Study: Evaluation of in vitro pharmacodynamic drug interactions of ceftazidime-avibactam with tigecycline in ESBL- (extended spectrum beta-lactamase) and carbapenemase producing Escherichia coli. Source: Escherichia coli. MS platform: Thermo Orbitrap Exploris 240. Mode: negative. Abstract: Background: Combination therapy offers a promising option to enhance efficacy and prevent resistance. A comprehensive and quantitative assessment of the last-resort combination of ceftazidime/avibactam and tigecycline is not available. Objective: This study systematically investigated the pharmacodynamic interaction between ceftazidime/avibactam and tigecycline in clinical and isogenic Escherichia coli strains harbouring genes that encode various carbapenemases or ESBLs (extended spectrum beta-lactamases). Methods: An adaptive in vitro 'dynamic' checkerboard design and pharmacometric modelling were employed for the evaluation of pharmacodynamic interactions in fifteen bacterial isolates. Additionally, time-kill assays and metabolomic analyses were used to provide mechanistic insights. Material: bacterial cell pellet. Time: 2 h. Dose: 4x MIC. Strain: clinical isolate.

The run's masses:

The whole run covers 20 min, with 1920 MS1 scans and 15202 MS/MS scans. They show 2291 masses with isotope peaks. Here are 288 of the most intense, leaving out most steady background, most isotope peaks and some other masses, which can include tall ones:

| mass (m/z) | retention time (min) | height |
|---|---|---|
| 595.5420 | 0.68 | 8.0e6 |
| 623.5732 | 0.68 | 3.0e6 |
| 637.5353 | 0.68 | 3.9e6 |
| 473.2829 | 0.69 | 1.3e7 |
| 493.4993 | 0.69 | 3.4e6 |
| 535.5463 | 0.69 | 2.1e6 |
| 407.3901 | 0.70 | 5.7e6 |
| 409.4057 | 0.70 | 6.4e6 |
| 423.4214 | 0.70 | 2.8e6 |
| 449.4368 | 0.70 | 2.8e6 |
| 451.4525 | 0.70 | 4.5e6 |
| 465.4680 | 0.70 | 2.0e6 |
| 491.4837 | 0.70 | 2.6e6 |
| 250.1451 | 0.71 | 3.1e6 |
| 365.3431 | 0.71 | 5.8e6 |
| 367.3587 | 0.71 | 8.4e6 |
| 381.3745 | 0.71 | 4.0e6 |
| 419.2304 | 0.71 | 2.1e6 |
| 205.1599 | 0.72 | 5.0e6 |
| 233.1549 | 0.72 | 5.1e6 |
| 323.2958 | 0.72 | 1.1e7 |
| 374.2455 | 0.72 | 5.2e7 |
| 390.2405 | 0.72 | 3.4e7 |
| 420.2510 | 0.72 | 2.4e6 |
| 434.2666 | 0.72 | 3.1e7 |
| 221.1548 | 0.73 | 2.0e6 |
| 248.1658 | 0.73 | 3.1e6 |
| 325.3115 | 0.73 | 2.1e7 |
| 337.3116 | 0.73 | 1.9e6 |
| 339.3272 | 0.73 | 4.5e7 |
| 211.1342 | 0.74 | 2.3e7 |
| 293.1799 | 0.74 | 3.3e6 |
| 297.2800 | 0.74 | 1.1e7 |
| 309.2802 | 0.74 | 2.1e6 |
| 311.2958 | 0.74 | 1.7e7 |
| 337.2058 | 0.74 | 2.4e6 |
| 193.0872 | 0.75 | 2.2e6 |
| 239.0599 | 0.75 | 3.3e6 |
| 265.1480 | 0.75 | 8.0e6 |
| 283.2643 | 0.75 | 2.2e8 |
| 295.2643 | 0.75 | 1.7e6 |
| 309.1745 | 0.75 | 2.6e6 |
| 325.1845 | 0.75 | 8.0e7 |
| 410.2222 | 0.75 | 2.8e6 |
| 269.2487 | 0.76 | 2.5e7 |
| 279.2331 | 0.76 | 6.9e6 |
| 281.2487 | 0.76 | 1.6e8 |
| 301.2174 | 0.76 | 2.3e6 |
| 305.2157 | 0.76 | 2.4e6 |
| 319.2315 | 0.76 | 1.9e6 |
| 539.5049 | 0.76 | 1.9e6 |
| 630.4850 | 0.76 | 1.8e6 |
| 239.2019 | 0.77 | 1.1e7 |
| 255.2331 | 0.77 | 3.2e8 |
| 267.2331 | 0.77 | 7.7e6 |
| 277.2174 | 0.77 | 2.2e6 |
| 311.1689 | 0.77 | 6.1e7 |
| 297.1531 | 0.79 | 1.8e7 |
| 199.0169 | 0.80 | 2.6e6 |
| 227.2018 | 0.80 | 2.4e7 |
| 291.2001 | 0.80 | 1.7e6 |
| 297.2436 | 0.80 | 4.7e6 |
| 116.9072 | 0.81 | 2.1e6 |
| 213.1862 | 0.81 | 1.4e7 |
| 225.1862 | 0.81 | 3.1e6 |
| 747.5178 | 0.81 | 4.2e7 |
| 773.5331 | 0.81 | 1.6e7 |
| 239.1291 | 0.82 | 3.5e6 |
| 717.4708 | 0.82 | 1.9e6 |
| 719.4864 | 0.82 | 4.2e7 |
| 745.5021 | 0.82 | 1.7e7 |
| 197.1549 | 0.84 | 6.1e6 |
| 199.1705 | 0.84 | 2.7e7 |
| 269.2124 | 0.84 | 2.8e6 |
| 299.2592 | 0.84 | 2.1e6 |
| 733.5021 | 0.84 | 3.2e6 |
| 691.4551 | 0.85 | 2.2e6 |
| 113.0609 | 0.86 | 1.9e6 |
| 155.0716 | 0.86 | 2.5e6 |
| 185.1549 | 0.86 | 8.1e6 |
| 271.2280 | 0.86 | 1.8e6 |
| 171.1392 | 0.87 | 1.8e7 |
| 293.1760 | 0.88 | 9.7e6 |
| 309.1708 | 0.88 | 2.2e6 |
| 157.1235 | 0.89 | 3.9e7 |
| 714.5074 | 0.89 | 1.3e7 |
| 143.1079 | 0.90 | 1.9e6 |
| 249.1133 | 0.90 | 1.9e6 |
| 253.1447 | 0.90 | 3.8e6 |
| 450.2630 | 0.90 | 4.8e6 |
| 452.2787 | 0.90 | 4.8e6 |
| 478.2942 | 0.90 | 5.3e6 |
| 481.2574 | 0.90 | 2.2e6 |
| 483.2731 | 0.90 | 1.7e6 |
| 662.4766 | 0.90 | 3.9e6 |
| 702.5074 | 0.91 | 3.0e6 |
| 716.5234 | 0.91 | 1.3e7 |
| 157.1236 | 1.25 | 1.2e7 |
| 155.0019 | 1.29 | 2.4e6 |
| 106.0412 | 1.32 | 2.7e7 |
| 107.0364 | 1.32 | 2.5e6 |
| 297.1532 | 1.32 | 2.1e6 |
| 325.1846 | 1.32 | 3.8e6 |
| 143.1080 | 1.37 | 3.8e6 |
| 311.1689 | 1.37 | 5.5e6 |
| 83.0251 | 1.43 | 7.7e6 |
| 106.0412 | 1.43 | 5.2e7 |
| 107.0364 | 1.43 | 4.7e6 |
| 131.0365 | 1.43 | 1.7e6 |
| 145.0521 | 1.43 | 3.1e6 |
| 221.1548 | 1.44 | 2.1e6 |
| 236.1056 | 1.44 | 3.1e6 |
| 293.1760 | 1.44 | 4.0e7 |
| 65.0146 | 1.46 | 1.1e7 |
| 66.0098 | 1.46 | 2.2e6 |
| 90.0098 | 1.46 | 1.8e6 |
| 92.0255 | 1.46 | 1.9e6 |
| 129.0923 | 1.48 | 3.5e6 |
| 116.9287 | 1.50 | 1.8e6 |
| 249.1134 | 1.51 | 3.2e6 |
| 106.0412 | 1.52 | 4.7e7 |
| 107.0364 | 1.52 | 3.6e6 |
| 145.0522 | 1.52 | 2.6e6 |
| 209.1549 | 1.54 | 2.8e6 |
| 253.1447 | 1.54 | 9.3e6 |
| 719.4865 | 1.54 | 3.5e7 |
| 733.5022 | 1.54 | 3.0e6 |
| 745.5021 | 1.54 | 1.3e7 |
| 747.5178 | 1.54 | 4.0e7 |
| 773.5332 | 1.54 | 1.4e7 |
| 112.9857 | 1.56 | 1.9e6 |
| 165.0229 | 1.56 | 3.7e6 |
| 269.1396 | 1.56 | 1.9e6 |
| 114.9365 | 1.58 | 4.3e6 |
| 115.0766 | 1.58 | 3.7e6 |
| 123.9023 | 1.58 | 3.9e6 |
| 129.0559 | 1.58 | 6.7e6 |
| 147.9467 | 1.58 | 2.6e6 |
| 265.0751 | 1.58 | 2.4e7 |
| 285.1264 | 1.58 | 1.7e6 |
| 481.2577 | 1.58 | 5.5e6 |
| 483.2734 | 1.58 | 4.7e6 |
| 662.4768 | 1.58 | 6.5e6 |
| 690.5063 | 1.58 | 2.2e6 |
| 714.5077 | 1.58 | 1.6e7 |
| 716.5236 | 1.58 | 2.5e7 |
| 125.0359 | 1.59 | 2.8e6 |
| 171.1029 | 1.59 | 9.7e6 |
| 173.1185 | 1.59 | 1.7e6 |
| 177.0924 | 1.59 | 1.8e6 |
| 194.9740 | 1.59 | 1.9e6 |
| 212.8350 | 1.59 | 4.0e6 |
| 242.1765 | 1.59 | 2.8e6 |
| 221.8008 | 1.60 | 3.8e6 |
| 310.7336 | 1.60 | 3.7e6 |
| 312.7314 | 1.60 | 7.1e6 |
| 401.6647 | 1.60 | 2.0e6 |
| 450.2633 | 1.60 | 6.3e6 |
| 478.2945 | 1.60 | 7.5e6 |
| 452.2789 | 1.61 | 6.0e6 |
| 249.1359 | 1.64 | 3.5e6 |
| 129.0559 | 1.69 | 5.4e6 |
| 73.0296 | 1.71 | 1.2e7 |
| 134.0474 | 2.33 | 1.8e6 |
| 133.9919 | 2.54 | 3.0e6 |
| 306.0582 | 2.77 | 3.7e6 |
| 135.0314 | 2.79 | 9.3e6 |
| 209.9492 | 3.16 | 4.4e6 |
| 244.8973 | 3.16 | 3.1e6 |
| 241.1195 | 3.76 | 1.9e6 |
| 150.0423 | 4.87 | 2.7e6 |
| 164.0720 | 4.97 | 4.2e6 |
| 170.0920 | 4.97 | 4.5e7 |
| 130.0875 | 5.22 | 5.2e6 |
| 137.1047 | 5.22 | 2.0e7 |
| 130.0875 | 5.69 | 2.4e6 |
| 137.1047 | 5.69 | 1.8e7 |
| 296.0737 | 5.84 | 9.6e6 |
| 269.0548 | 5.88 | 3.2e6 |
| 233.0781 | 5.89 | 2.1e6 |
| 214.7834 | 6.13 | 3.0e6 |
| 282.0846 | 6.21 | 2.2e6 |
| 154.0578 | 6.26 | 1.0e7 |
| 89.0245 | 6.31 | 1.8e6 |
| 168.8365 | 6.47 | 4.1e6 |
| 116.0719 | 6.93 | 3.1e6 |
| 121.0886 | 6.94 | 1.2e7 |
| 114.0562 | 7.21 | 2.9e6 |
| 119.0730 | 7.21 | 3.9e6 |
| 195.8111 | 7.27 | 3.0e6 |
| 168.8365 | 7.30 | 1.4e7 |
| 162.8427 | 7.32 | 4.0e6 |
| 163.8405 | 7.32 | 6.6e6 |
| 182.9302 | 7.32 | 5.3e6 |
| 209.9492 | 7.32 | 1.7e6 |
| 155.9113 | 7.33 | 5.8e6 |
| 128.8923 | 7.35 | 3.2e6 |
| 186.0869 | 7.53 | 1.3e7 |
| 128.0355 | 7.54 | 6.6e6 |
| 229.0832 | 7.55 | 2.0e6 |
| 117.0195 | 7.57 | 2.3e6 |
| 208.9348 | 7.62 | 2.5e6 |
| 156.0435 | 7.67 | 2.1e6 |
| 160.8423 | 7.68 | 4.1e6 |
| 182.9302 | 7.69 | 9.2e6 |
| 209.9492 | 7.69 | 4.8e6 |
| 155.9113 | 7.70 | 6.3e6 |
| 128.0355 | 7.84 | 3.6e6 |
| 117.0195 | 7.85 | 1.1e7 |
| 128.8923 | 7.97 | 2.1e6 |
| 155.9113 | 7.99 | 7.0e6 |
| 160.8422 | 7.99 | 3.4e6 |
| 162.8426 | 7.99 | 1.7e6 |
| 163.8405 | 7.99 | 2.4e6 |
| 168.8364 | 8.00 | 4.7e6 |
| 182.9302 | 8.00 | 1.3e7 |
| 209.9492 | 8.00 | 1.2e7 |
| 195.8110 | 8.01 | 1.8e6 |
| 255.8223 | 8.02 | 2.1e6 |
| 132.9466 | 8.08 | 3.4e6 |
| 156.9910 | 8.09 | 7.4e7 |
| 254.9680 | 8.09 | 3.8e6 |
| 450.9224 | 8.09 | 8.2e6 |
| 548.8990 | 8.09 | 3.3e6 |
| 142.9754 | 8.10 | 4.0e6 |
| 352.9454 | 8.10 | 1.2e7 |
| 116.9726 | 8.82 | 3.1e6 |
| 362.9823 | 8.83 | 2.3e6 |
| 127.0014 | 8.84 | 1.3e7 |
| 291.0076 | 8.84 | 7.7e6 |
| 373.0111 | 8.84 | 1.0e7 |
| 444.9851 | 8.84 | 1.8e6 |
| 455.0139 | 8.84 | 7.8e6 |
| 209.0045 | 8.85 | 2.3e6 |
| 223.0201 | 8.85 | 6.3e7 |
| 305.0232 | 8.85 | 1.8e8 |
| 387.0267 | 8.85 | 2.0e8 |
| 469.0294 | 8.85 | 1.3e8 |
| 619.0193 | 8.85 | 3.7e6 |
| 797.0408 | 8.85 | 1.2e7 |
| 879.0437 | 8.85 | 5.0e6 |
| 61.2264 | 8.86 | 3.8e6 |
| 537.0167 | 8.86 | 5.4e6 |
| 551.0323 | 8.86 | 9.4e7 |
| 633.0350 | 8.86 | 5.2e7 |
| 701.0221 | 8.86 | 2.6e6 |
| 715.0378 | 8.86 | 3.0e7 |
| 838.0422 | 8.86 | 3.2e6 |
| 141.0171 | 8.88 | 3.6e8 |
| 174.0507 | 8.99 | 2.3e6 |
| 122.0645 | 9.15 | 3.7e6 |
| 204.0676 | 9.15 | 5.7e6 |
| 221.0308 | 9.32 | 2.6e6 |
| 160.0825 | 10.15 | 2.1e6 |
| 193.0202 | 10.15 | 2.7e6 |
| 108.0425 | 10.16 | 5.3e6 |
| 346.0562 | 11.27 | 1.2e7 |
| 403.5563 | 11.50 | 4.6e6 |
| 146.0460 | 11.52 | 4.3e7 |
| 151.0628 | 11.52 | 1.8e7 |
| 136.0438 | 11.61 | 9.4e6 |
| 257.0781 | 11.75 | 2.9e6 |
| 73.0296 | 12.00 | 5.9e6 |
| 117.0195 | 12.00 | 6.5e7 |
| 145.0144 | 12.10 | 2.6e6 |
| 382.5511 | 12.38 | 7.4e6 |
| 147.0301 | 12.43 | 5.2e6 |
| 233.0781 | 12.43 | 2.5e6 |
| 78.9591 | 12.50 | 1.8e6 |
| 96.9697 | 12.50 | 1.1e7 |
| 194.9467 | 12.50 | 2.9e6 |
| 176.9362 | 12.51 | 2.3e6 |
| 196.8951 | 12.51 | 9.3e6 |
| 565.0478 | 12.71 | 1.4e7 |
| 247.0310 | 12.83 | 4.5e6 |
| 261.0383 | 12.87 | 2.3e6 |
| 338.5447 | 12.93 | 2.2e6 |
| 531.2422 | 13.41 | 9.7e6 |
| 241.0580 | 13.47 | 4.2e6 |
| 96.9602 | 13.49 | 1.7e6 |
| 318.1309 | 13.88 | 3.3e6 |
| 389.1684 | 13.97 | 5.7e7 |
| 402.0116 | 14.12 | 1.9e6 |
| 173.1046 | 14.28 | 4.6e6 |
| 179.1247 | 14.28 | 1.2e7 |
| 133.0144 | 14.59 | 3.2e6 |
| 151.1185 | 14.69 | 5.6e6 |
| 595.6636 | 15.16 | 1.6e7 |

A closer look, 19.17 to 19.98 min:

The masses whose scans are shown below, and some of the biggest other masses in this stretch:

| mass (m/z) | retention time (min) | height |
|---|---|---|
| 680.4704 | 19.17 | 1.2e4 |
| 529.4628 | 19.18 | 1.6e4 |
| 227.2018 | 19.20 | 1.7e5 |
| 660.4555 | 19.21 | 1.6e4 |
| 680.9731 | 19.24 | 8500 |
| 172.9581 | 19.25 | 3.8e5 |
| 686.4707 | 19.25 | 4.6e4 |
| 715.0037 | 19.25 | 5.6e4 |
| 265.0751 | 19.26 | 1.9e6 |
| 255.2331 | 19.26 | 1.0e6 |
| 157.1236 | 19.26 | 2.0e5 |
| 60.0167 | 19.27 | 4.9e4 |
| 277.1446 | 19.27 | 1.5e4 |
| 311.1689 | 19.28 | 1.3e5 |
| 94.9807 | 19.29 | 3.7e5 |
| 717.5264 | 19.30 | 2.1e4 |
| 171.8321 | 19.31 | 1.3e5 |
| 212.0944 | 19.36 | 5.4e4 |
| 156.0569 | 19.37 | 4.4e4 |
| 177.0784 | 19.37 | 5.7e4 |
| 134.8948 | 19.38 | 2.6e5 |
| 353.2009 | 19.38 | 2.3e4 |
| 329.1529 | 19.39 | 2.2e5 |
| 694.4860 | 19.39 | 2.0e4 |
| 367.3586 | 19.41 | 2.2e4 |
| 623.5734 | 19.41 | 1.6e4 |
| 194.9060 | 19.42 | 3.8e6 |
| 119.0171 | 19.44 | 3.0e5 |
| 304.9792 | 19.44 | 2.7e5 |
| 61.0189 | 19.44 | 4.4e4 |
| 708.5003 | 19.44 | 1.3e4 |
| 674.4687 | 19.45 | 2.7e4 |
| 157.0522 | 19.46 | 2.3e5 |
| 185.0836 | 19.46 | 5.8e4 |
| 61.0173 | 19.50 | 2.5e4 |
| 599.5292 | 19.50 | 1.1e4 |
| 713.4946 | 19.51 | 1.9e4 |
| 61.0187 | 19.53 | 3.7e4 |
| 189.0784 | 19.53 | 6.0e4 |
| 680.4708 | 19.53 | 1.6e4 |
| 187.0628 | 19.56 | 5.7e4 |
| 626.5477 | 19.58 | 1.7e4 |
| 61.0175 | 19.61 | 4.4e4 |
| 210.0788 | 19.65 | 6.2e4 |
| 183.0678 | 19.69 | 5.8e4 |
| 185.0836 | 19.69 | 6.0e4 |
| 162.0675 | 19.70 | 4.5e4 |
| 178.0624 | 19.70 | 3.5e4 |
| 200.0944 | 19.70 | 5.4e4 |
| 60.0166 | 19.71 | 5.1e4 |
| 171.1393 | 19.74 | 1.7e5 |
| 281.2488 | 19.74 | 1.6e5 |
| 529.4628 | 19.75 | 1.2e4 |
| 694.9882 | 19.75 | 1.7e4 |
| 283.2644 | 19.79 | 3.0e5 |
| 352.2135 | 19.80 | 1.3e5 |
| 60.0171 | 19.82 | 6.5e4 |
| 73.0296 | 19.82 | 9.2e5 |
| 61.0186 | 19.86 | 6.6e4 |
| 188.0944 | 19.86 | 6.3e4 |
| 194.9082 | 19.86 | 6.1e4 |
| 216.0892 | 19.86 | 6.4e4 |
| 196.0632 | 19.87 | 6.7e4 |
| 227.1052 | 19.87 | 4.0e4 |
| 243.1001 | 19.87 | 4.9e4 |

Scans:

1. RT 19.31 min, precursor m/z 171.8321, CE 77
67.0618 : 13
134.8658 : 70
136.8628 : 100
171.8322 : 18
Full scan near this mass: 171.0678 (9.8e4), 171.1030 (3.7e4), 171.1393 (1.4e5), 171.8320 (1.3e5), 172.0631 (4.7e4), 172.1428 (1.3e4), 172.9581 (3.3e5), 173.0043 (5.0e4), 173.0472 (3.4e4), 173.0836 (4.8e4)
Likely inorganic or metal-containing ion. This scan alone may not settle the call. Confidence 0.78.

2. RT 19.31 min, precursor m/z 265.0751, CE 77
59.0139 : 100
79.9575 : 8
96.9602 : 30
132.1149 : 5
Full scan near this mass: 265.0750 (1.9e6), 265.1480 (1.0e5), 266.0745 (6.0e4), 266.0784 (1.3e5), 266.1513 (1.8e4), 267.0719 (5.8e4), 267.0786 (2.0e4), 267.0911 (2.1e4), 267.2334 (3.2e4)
Ion formula probably C10H17O6S-. This scan alone may not settle the call. Confidence 0.87.
Peak formulas, by exact mass: 59.0139: C2H3O2-; 96.9602: HO4S-

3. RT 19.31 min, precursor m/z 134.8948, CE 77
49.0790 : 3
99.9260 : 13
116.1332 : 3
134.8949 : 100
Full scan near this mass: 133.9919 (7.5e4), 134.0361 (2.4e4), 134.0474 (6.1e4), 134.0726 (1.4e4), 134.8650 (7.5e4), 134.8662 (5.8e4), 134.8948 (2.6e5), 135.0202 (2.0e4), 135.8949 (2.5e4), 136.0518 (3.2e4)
Likely inorganic or metal-containing ion. This scan alone may not settle the call. Confidence 0.78.

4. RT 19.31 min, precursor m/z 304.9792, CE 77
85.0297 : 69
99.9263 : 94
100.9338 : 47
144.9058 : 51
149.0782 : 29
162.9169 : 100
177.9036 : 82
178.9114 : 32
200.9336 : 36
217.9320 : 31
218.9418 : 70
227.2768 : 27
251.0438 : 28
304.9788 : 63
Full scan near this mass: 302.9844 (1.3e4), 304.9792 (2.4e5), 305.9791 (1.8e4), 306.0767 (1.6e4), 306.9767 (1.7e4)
Likely inorganic or metal-containing ion. Confidence 0.80.

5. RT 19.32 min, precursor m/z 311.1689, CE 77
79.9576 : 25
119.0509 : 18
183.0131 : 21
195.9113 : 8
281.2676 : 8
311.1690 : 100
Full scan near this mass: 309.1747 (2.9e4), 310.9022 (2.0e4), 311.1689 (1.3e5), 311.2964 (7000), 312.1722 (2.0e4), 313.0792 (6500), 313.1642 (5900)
Ion C17H27O3S-, likely [M-H]- of C17H28O3S; structure open. Confidence 0.93. Class: Benzene and substituted derivatives.
Peak formulas, by exact mass: 119.0509: C8H7O-; 183.0131: C8H7O3S-; 311.1690: C17H27O3S- (precursor)
Possible structures for C17H28O3S [M-H]- (probability): C11-LAS, CCCCCCC(CCCC)c1ccc(S(=O)(=O)O)cc1: 0.28; 4-undecan-3-ylbenzenesulfonic acid, CCCCCCCCC(CC)c1ccc(S(=O)(=O)O)cc1: 0.07; 4-undecan-2-ylbenzenesulfonic acid, CCCCCCCCCC(C)c1ccc(S(=O)(=O)O)cc1: 0.03; none of these: 0.62

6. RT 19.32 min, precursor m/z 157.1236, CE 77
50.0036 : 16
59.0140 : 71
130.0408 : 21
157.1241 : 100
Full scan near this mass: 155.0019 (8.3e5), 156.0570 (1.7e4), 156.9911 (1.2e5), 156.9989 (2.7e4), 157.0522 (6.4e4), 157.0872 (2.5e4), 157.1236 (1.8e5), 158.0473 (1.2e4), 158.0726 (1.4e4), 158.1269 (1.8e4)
Ion C9H17O2-, likely [M-H]- of C9H18O2; structure open. Confidence 0.85. The spectrum may be mixed.
Peak formulas, by exact mass: 59.0140: C2H3O2- loss of C7H14; 157.1241: C9H17O2- (precursor)
Possible structures for C9H18O2 [M-H]- (probability): Heptyl acetate, CCCCCCCOC(C)=O: 0.28; none of these: 0.72

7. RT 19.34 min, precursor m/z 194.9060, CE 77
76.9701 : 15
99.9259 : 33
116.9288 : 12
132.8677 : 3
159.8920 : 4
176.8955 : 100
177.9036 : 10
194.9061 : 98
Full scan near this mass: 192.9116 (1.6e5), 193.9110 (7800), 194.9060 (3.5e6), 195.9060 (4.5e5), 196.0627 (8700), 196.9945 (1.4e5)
Likely inorganic or metal-containing ion. Confidence 0.80.

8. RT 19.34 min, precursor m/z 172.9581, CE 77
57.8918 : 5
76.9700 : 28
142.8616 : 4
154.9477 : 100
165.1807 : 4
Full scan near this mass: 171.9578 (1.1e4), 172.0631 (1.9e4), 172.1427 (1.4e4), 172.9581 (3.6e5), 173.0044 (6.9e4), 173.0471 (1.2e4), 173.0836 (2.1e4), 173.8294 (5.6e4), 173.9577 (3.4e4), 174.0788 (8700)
Likely inorganic or metal-containing ion. Confidence 0.65.

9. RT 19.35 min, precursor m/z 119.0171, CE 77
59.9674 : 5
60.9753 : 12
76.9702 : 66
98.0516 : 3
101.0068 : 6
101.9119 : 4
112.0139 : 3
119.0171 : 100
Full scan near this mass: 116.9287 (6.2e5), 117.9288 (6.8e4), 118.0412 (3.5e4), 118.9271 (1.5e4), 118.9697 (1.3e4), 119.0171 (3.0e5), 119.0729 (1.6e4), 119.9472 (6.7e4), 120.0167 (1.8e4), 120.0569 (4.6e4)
Ion formula probably C4H7O2S-. Confidence 0.51. Class: Sulfonyls.
Peak formulas, by exact mass: 60.9753: CHOS- loss of C3H6O; 76.9702: CHO2S- loss of C3H6; 101.0068: C4H5OS- loss of H2O; 119.0171: C4H7O2S- (precursor)

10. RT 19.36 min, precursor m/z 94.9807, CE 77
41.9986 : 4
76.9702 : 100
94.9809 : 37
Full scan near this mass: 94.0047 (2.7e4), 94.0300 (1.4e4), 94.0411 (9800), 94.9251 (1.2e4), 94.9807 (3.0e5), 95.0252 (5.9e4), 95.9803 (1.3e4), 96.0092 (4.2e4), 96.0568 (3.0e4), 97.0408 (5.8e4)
Ion CH3O3S-, likely [M-H]- of CH4O3S; structure open. This scan alone may not settle the call. Confidence 0.71.
Peak formulas, by exact mass: 76.9702: CHO2S- loss of H2O; 94.9809: CH3O3S- (precursor)
Possible structures for CH4O3S [M-H]- (probability): Methanesulfonic acid, CS(=O)(=O)O: 0.29; C=S(=O)(O)O: 0.05; hydroxymethanesulfinic acid, O=S(O)CO: 0.03; none of these: 0.63

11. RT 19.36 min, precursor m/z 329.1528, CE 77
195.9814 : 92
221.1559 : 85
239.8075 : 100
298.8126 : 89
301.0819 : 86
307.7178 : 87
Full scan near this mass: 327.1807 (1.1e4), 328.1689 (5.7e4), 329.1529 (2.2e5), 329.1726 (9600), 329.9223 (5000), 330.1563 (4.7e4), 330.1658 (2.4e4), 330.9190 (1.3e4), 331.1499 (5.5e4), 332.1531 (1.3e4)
Ion formula probably C17H26ClO4-. This scan alone may not settle the call. Much of the strong signal is not assigned to this ion.

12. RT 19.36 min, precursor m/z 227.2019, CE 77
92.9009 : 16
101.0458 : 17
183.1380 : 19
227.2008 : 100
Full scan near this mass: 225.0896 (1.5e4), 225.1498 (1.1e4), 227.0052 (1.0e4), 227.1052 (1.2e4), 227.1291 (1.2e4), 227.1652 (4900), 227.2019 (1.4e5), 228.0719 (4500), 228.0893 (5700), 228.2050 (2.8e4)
Ion C14H27O2-, likely [M-H]- of C14H28O2; structure open.

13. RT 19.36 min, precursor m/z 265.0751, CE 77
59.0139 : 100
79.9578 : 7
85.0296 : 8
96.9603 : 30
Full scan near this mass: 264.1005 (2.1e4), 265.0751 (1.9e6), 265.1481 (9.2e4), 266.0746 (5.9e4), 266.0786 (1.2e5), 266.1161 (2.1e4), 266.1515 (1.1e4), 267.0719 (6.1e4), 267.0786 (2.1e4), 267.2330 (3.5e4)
Ion formula C10H17O6S-; adduct and structure open. This scan alone may not settle the call. Confidence 0.93.
Peak formulas, by exact mass: 59.0139: C2H3O2-; 85.0296: C4H5O2-; 96.9603: HO4S-

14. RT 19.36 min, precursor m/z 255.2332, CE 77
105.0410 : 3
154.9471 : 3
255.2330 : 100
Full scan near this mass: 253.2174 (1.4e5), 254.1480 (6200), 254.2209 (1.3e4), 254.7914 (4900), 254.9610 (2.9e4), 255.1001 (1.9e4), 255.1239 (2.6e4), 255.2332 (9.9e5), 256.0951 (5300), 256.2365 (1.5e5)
Ion formula C16H31O2-; adduct and structure open. This scan alone may not settle the call.

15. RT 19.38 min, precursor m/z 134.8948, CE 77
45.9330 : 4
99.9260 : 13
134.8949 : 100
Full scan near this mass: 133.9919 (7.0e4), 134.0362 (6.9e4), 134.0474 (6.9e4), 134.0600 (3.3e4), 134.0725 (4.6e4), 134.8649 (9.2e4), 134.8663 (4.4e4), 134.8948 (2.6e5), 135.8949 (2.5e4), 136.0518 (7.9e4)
Likely inorganic or metal-containing ion. This scan alone may not settle the call. Confidence 0.78.

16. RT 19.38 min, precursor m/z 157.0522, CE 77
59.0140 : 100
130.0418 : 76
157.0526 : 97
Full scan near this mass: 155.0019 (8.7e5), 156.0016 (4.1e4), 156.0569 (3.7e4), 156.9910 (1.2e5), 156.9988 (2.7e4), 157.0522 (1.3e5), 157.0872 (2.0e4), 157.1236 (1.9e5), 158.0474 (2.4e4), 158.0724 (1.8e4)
Ion formula C8H5N4-; adduct and structure open. This scan alone may not settle the call. The spectrum may be mixed.

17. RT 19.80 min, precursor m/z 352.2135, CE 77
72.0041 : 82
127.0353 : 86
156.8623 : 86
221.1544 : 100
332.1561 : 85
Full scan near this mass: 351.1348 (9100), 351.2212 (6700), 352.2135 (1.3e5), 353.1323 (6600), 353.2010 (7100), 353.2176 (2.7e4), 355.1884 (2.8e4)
Ion formula C19H30NO5-; adduct and structure open. Much of the strong signal is not assigned to this ion.

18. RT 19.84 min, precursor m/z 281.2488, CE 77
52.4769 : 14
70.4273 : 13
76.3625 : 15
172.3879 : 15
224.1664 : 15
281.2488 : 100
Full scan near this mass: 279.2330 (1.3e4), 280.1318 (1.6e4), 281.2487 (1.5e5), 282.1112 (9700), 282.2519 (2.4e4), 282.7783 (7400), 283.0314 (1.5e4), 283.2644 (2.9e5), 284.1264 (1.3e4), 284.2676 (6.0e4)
Ion formula C18H33O2-; adduct and structure open. This scan alone may not settle the call.

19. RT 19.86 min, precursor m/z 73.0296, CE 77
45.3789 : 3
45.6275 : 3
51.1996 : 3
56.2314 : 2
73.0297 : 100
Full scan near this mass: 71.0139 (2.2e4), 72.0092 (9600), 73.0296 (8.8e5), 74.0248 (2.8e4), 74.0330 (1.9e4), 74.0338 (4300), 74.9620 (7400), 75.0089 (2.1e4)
Ion formula C3H5O2-; adduct and structure open. This scan alone may not settle the call.

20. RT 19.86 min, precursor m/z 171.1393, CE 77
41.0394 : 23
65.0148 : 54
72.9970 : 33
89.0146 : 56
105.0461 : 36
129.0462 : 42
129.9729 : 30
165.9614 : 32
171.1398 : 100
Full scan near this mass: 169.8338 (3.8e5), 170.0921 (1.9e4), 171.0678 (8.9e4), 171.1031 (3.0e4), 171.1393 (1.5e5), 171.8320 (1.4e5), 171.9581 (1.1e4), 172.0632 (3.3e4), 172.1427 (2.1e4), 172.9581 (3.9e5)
Ion C10H19O2-, likely [M-H]- of C10H20O2; structure open. Much of the strong signal is not assigned to this ion.

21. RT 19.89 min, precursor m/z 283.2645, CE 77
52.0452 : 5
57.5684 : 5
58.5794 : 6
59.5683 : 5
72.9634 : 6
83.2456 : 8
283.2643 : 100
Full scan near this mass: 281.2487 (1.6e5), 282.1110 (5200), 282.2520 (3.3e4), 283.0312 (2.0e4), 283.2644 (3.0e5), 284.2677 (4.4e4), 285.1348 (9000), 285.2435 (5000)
Ion formula C18H35O2-; adduct and structure open. This scan alone may not settle the call.

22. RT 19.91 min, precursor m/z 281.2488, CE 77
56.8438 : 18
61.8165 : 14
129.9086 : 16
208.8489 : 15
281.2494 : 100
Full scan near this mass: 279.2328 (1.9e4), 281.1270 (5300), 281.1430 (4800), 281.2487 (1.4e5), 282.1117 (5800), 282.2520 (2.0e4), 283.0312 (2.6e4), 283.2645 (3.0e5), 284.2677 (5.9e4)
Ion formula C18H33O2-; adduct and structure open. This scan alone may not settle the call.

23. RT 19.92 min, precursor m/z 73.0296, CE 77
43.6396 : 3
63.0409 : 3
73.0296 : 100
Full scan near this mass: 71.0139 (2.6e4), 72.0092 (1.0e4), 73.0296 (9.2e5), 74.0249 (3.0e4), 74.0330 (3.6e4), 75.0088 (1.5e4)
Ion formula C3H5O2-; adduct and structure open. This scan alone may not settle the call.

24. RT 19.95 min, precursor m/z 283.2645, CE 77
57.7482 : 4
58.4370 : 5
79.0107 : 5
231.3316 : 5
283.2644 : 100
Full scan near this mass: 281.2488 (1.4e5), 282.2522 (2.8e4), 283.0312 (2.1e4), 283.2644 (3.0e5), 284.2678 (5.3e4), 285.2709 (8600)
Ion formula C18H35O2-; adduct and structure open. This scan alone may not settle the call.

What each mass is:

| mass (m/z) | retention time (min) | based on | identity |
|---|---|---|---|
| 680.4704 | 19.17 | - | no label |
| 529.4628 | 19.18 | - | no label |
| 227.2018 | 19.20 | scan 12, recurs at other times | probably C14H28O2 [M-H]- (perhaps background, or a peak's tail) |
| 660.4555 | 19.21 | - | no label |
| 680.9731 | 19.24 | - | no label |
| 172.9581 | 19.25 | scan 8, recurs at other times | probably an inorganic or metal-containing ion (perhaps background, or a peak's tail) |
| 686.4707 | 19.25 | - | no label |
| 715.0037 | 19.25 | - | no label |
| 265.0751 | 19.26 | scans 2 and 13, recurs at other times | tentatively C10H17O6S- (perhaps background, or a peak's tail) |
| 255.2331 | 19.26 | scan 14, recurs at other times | probably C16H31O2- (perhaps background, or a peak's tail) |
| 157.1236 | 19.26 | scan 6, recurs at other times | probably C9H18O2 [M-H]- (the spectrum may be mixed) (perhaps background, or a peak's tail) |
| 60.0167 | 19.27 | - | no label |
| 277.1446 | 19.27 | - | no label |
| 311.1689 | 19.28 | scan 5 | probably C17H28O3S [M-H]- |
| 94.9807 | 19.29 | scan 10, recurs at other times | probably CH4O3S [M-H]- (perhaps background, or a peak's tail) |
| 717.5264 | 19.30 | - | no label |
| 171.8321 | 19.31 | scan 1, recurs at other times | probably an inorganic or metal-containing ion (perhaps background, or a peak's tail) |
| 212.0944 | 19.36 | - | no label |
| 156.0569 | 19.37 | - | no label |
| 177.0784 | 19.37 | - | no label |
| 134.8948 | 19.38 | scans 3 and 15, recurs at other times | probably an inorganic or metal-containing ion (perhaps background, or a peak's tail) |
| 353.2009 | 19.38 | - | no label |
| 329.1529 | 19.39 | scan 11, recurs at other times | tentatively C17H26ClO4- (the spectrum may be mixed) (perhaps background, or a peak's tail) |
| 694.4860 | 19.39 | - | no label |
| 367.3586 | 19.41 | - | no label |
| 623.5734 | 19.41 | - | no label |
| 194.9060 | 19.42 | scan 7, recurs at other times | probably an inorganic or metal-containing ion (perhaps background, or a peak's tail) |
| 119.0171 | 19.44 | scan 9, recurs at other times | tentatively C4H7O2S- (perhaps background, or a peak's tail) |
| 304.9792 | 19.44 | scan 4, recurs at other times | probably an inorganic or metal-containing ion (perhaps background, or a peak's tail) |
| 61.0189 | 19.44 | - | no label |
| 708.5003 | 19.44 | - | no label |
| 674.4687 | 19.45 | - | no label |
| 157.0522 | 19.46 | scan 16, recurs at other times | probably C8H5N4- (the spectrum may be mixed) (perhaps background, or a peak's tail) |
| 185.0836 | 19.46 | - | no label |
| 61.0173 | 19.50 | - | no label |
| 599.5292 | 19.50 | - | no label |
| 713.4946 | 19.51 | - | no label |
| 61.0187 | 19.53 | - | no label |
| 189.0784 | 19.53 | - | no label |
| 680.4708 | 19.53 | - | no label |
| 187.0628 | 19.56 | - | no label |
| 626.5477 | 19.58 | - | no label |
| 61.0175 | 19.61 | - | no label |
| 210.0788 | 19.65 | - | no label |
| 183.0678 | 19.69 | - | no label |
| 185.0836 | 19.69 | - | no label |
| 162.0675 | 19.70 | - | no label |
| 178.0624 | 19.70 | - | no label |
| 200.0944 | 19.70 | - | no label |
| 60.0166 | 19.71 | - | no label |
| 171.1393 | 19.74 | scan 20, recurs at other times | probably C10H20O2 [M-H]- (the spectrum may be mixed) (perhaps background, or a peak's tail) |
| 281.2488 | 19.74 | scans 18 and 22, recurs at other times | probably C18H33O2- (perhaps background, or a peak's tail) |
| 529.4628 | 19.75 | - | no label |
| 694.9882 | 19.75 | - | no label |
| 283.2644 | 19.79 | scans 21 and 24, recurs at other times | probably C18H35O2- (perhaps background, or a peak's tail) |
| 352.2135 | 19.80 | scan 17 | probably C19H30NO5- (the spectrum may be mixed) |
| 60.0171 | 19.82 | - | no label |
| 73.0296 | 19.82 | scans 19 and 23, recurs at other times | probably C3H5O2- (perhaps background, or a peak's tail) |
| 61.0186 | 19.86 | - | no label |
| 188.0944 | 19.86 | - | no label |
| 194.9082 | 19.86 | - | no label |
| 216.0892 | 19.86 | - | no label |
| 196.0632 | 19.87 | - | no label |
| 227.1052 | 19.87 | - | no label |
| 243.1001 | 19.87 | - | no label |